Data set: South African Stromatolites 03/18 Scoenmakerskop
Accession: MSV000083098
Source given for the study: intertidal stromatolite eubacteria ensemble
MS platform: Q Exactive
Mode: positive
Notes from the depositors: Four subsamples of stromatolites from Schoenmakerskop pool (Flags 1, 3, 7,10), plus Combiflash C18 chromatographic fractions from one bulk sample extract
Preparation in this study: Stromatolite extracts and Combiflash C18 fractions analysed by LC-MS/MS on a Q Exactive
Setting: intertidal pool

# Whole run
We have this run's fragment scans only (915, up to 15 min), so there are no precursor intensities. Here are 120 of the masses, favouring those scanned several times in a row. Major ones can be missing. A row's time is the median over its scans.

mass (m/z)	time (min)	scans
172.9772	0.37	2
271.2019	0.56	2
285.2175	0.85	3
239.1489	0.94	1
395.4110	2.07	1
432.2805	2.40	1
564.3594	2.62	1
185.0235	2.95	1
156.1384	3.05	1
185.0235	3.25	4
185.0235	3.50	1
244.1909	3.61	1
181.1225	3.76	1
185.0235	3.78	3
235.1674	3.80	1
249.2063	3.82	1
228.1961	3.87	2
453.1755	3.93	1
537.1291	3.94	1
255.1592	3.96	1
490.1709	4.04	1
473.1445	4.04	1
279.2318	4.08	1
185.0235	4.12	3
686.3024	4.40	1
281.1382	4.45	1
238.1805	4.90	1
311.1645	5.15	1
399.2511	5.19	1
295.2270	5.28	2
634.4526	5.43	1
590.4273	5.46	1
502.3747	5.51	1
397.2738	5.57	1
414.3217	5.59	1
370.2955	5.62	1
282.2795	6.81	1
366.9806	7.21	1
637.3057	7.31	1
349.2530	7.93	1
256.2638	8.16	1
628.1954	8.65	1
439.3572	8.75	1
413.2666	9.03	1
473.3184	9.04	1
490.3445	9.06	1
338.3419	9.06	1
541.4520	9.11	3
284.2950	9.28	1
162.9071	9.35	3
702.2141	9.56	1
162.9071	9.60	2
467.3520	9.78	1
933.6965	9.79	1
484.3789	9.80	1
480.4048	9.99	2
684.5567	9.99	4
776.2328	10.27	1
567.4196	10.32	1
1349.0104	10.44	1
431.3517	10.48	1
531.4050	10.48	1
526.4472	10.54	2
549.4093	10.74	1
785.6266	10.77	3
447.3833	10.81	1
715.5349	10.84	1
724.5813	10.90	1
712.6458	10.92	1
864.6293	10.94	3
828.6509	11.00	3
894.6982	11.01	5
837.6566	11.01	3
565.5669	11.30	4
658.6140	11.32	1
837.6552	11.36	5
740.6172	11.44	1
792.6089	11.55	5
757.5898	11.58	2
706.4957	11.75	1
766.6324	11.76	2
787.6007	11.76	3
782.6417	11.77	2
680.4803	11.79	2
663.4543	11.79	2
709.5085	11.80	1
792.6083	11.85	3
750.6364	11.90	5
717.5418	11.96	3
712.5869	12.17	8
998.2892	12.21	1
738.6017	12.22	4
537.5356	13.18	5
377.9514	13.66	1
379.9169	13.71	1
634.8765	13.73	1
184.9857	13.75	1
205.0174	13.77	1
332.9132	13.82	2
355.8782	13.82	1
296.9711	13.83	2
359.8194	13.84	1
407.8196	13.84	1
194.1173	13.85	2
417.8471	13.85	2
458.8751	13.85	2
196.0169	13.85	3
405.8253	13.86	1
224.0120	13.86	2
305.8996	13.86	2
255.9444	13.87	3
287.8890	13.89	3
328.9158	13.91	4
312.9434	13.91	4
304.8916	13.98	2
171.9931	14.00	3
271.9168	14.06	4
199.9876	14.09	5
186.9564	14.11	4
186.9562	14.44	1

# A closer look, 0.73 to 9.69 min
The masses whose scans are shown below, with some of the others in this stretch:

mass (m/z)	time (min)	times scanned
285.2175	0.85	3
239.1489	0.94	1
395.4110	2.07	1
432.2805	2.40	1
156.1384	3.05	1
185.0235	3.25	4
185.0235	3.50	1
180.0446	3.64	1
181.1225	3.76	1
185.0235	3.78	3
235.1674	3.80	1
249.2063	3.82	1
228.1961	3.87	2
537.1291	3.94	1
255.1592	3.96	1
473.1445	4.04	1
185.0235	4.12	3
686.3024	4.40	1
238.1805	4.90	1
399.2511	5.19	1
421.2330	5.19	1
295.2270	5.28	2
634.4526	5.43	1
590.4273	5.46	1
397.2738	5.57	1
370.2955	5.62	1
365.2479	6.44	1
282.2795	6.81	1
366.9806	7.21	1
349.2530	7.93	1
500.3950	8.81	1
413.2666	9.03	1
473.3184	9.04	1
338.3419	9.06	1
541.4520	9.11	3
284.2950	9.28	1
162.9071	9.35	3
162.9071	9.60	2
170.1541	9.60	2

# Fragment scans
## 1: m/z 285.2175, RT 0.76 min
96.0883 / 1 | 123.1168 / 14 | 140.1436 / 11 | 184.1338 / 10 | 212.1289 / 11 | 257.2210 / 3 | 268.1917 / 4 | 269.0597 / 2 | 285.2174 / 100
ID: Best ion formula, uncertain: C15H29N2O3+. (p = 0.81).
Assigned peaks:
  123.1168: C9H15+
  140.1436: C9H18N+
  184.1338: C10H18NO2+
  212.1289: C11H18NO3+ loss of C4H11N
  268.1917: C15H26NO3+ loss of NH3
  285.2174: C15H29N2O3+ (precursor)

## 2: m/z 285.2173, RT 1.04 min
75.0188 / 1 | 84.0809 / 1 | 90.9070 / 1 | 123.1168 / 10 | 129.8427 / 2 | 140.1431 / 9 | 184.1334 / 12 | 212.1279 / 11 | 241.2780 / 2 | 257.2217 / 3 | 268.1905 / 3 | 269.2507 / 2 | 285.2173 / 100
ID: Best ion formula, uncertain: C15H29N2O3+. (p = 0.81).
Assigned peaks:
  84.0809: C5H10N+
  123.1168: C9H15+
  140.1431: C9H18N+
  184.1334: C10H18NO2+
  212.1279: C11H18NO3+ loss of C4H11N
  257.2217: C14H29N2O2+ loss of CO
  268.1905: C15H26NO3+ loss of NH3
  285.2173: C15H29N2O3+ (precursor)

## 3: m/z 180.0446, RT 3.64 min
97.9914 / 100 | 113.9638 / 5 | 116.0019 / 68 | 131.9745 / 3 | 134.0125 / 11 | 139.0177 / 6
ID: Likely calcium adduct ion: CaC6H10N3O+. (p = 0.79)

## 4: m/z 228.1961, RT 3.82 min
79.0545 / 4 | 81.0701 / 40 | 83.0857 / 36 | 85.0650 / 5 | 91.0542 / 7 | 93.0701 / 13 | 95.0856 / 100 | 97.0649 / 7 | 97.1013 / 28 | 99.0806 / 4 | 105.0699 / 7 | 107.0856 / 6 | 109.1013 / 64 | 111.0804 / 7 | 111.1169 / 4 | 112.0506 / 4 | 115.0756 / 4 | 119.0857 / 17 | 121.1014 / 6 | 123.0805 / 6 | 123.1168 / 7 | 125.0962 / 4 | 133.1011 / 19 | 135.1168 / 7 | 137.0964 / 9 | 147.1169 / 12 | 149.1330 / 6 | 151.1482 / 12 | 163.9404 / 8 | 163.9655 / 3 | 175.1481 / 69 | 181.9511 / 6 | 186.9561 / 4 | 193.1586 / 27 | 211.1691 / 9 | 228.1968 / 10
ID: Composition C13H26NO2+; not identified further. (p = 1.00).
Assigned peaks:
  79.0545: C6H7+
  81.0701: C6H9+
  83.0857: C6H11+
  85.0650: C5H9O+
  91.0542: C7H7+
  93.0701: C7H9+
  95.0856: C7H11+
  97.0649: C6H9O+
  97.1013: C7H13+
  105.0699: C8H9+
  107.0856: C8H11+
  109.1013: C8H13+
  111.0804: C7H11O+
  119.0857: C9H11+
  121.1014: C9H13+
  123.0805: C8H11O+
  123.1168: C9H15+
  133.1011: C10H13+
  135.1168: C10H15+
  147.1169: C11H15+
  149.1330: C11H17+
  151.1482: C11H19+ loss of C2H7NO2
  175.1481: C13H19+ loss of 2 H2O + NH3
  193.1586: C13H21O+ loss of H2O + NH3
  211.1691: C13H23O2+ loss of NH3
  228.1968: C13H26NO2+ (precursor)

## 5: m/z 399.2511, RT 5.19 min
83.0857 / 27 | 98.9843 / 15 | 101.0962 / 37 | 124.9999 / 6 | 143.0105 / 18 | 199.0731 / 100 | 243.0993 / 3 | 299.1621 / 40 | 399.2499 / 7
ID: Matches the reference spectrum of Tri(butoxyethyl)phosphate. Formula C18H39O7P, ion [M+H]+, structure CCCCOCCOP(=O)(OCCOCCCC)OCCOCCCC. Compound class: Organic acids and derivatives > Organic phosphoric acids and derivatives.
Assigned peaks:
  83.0857: C6H11+
  98.9843: H4O4P+
  101.0962: C6H13O+ from *CCOCCCC
  124.9999: C2H6O4P+
  143.0105: C2H8O5P+
  199.0731: C6H16O5P+
  243.0993: C8H20O6P+
  299.1621: C12H28O6P+ from *OP(=O)(OCCOCCCC)OCCOCCCC
  399.2499: C18H40O7P+ (precursor)

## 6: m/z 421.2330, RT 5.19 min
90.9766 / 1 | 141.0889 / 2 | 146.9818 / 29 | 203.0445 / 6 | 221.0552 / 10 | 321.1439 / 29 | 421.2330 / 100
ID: Elutes with scan 5, and together they fit one molecule, C18H39O7P, as [M+H]+ there and [M+Na]+ here. That would make the ion C18H39NaO7P+.
Candidates for C18H39O7P [M+Na]+, with the chance of each:
  Tri(butoxyethyl)phosphate, CCCCOCCOP(=O)(OCCOCCCC)OCCOCCCC 14%
  none of these 86%
Assigned peaks:
  141.0889: C6H14NaO2+
  146.9818: C2H5NaO4P+
  203.0445: C6H13NaO4P+
  221.0552: C6H15NaO5P+
  321.1439: C12H27NaO6P+
  421.2330: C18H39NaO7P+ (precursor)

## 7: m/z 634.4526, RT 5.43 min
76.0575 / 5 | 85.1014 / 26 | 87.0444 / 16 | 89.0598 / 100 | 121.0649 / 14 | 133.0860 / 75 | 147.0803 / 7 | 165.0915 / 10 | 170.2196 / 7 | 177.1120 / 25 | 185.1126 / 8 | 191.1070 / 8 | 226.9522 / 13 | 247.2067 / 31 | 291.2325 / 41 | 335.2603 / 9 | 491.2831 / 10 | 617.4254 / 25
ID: Formula C33H60O10, ion [M+NH4]+. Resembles Nonoxynol-9 (CCCCCCCCCc1ccc(OCCOCCOCCOCCOCCOCCOCCOCCOCCO)cc1) but not peak for peak; possibly an isomer. (Benzenoids / Phenol ethers).
Assigned peaks:
  85.1014: C6H13+
  87.0444: C4H7O2+
  89.0598: C4H9O2+
  121.0649: C8H9O+
  133.0860: C6H13O3+
  147.0803: C10H11O+
  165.0915: C10H13O2+
  177.1120: C8H17O4+
  191.1070: C12H15O2+
  247.2067: C17H27O+
  291.2325: C19H31O2+
  617.4254: C33H61O10+ loss of NH3

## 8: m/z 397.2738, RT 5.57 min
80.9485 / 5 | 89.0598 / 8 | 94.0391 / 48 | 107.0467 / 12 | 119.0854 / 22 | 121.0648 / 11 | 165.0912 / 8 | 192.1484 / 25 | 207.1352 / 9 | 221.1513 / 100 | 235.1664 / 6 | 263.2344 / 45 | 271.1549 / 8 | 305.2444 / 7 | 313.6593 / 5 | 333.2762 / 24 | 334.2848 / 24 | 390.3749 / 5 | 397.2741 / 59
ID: By mass alone: 165.0912 C10H13O2+, 121.0648 C8H9O+, 119.0854 C9H11+, 89.0598 C4H9O2+. No formula scored well. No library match.

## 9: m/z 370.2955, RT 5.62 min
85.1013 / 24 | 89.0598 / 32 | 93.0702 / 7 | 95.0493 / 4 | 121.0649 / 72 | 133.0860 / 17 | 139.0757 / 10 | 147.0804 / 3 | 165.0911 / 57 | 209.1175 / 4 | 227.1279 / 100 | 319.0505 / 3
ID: Likely formula C21H36O4 ([M+NH4]+, ion C21H40NO4+). (p = 0.99). Class: Phenol ethers.
Candidates for C21H36O4 [M+NH4]+, with the chance of each:
  CCCCCCC(C)(C)c1ccc(OCCOCCOCCO)cc1 29%
  none of these 71%
Assigned peaks:
  85.1013: C6H13+
  93.0702: C7H9+
  95.0493: C6H7O+
  121.0649: C8H9O+
  139.0757: C8H11O2+
  165.0911: C10H13O2+
  227.1279: C12H19O4+

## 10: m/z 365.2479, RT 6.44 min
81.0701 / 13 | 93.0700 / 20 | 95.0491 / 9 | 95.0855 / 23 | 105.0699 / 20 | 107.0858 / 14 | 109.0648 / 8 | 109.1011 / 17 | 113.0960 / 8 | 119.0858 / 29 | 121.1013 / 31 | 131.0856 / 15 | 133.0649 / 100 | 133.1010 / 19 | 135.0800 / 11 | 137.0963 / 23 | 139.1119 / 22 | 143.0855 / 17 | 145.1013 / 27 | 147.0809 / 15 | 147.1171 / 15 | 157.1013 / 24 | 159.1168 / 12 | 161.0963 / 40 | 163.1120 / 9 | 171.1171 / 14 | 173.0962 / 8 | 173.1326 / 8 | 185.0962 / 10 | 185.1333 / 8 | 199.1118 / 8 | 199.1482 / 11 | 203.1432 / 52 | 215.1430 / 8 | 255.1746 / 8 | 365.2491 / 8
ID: Likely formula C25H32O2 ([M+H]+, ion C25H33O2+). (p = 0.99).
Candidates for C25H32O2 [M+H]+, with the chance of each:
  CC(C=O)=CC=CC=C(C)C=CC=C(C)C=CC1=C(C)C(=O)CCC1(C)C (in silico) 9%
  CC(C=CC1=C(O)CCCC1(C)C)=CC=CC(C)=Cc1ccc(O)c(C)c1 4%
  none of these 87%
Assigned peaks:
  81.0701: C6H9+
  93.0700: C7H9+
  95.0491: C6H7O+
  95.0855: C7H11+
  105.0699: C8H9+
  107.0858: C8H11+
  109.0648: C7H9O+
  109.1011: C8H13+
  113.0960: C7H13O+
  119.0858: C9H11+
  121.1013: C9H13+
  131.0856: C10H11+
  133.0649: C9H9O+
  133.1010: C10H13+
  135.0800: C9H11O+
  137.0963: C9H13O+
  139.1119: C9H15O+
  143.0855: C11H11+
  145.1013: C11H13+
  147.0809: C10H11O+
  147.1171: C11H15+
  157.1013: C12H13+
  159.1168: C12H15+
  161.0963: C11H13O+
  163.1120: C11H15O+
  171.1171: C13H15+
  173.0962: C12H13O+
  173.1326: C13H17+
  185.0962: C13H13O+
  185.1333: C14H17+
  199.1118: C14H15O+
  199.1482: C15H19+
  203.1432: C14H19O+
  215.1430: C15H19O+
  255.1746: C18H23O+
  365.2491: C25H33O2+ (precursor)

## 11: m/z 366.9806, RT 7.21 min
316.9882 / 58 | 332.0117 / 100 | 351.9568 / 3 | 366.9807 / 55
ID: Candidate ion formulas, none certain: C13H13Cl2O6S+ 0.09. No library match.

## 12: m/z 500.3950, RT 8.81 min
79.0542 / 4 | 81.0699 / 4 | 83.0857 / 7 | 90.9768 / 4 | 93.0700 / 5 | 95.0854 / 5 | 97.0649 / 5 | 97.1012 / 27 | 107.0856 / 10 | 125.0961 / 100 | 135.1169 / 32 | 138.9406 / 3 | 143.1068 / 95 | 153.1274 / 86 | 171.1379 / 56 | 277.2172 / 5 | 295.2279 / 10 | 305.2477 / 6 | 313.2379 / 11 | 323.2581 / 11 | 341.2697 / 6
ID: Likely formula C28H50O6 ([M+NH4]+, ion C28H54NO6+). (p = 0.84).
Assigned peaks:
  81.0699: C6H9+
  83.0857: C6H11+
  93.0700: C7H9+
  95.0854: C7H11+
  97.0649: C6H9O+
  97.1012: C7H13+
  107.0856: C8H11+
  125.0961: C8H13O+
  135.1169: C10H15+
  143.1068: C8H15O2+
  153.1274: C10H17O+
  171.1379: C10H19O2+
  295.2279: C18H31O3+
  313.2379: C18H33O4+
  323.2581: C20H35O3+
  341.2697: C20H37O4+

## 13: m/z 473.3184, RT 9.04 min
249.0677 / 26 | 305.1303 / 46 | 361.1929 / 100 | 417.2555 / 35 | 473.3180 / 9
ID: Likely formula C29H45O3P ([M+H]+, ion C29H46O3P+). (p = 0.92). Class: Benzene and substituted derivatives.
Candidates for C29H45O3P [M+H]+, with the chance of each:
  CC(C)(C)c1ccc(OP(C)(=O)Oc2ccc(C(C)(C)C)cc2C(C)(C)C)c(C(C)(C)C)c1 25%
  bis(2,4-ditert-butylphenyl) methyl phosphite, COP(Oc1ccc(C(C)(C)C)cc1C(C)(C)C)Oc1ccc(C(C)(C)C)cc1C(C)(C)C 14%
  Cc1cc(C(C)(C)C)c(OP(O)Oc2ccc(C(C)(C)C)cc2C(C)(C)C)c(C(C)(C)C)c1 11%
  none of these 50%
Assigned peaks:
  249.0677: C13H14O3P+
  305.1303: C17H22O3P+
  361.1929: C21H30O3P+
  417.2555: C25H38O3P+ loss of C4H8
  473.3180: C29H46O3P+ (precursor)

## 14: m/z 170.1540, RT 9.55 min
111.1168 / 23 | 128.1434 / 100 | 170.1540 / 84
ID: Likely formula C10H19NO ([M+H]+, ion C10H20NO+). (p = 0.92).
Assigned peaks:
  111.1168: C8H15+ loss of C2H5NO
  128.1434: C8H18N+ loss of C2H2O
  170.1540: C10H20NO+ (precursor)

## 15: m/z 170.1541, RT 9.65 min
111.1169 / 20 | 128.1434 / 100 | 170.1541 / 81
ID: Likely formula C10H19NO ([M+H]+, ion C10H20NO+). (p = 0.92).
Assigned peaks:
  111.1169: C8H15+ loss of C2H5NO
  128.1434: C8H18N+ loss of C2H2O
  170.1541: C10H20NO+ (precursor)

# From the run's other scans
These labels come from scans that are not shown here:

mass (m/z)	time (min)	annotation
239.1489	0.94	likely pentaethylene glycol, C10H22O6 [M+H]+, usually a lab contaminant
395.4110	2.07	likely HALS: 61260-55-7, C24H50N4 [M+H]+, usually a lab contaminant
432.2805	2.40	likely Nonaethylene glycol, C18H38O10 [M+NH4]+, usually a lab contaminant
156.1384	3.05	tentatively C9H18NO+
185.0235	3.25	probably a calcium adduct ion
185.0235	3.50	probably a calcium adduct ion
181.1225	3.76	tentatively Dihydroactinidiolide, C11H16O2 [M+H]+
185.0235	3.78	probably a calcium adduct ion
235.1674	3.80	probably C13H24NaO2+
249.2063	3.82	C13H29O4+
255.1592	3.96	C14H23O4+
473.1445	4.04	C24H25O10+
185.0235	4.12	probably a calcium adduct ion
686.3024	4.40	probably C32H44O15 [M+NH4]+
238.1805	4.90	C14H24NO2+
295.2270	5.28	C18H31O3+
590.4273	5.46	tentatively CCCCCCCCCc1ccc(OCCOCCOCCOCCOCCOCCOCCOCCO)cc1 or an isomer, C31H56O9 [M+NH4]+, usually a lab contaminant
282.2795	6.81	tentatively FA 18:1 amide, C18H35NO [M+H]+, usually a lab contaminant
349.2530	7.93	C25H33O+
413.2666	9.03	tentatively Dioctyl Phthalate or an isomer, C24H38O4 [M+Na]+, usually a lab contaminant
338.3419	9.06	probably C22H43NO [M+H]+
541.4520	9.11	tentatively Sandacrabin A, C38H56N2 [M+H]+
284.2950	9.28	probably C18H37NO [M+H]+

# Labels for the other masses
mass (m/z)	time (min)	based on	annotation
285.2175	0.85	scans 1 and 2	tentatively C15H29N2O3+
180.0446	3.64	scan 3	probably a calcium adduct ion
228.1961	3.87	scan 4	C13H26NO2+
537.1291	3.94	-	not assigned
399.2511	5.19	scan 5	putatively Tri(butoxyethyl)phosphate, C18H39O7P [M+H]+, usually a lab contaminant
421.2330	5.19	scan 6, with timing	probably [M+Na]+ of the molecule that gives 399.2511 (putatively Tri(butoxyethyl)phosphate), usually a lab contaminant
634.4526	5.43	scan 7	tentatively Nonoxynol-9 or an isomer, C33H60O10 [M+NH4]+, usually a lab contaminant
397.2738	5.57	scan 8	not assigned
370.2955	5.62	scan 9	probably C21H36O4 [M+NH4]+, in a PEG-type series, so probably a contaminant
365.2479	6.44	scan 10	probably C25H32O2 [M+H]+
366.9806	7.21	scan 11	not assigned
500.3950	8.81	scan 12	probably C28H50O6 [M+NH4]+
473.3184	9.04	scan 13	probably C29H45O3P [M+H]+
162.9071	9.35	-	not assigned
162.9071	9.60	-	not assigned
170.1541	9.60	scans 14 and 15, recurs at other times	probably C10H19NO [M+H]+ (perhaps background, or a peak's tail)

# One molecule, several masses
- At 5.19 min, 2 masses probably come from one molecule, putatively Tri(butoxyethyl)phosphate (C18H39O7P), usually a lab contaminant: 399.2511 [M+H]+ and 421.2330 [M+Na]+.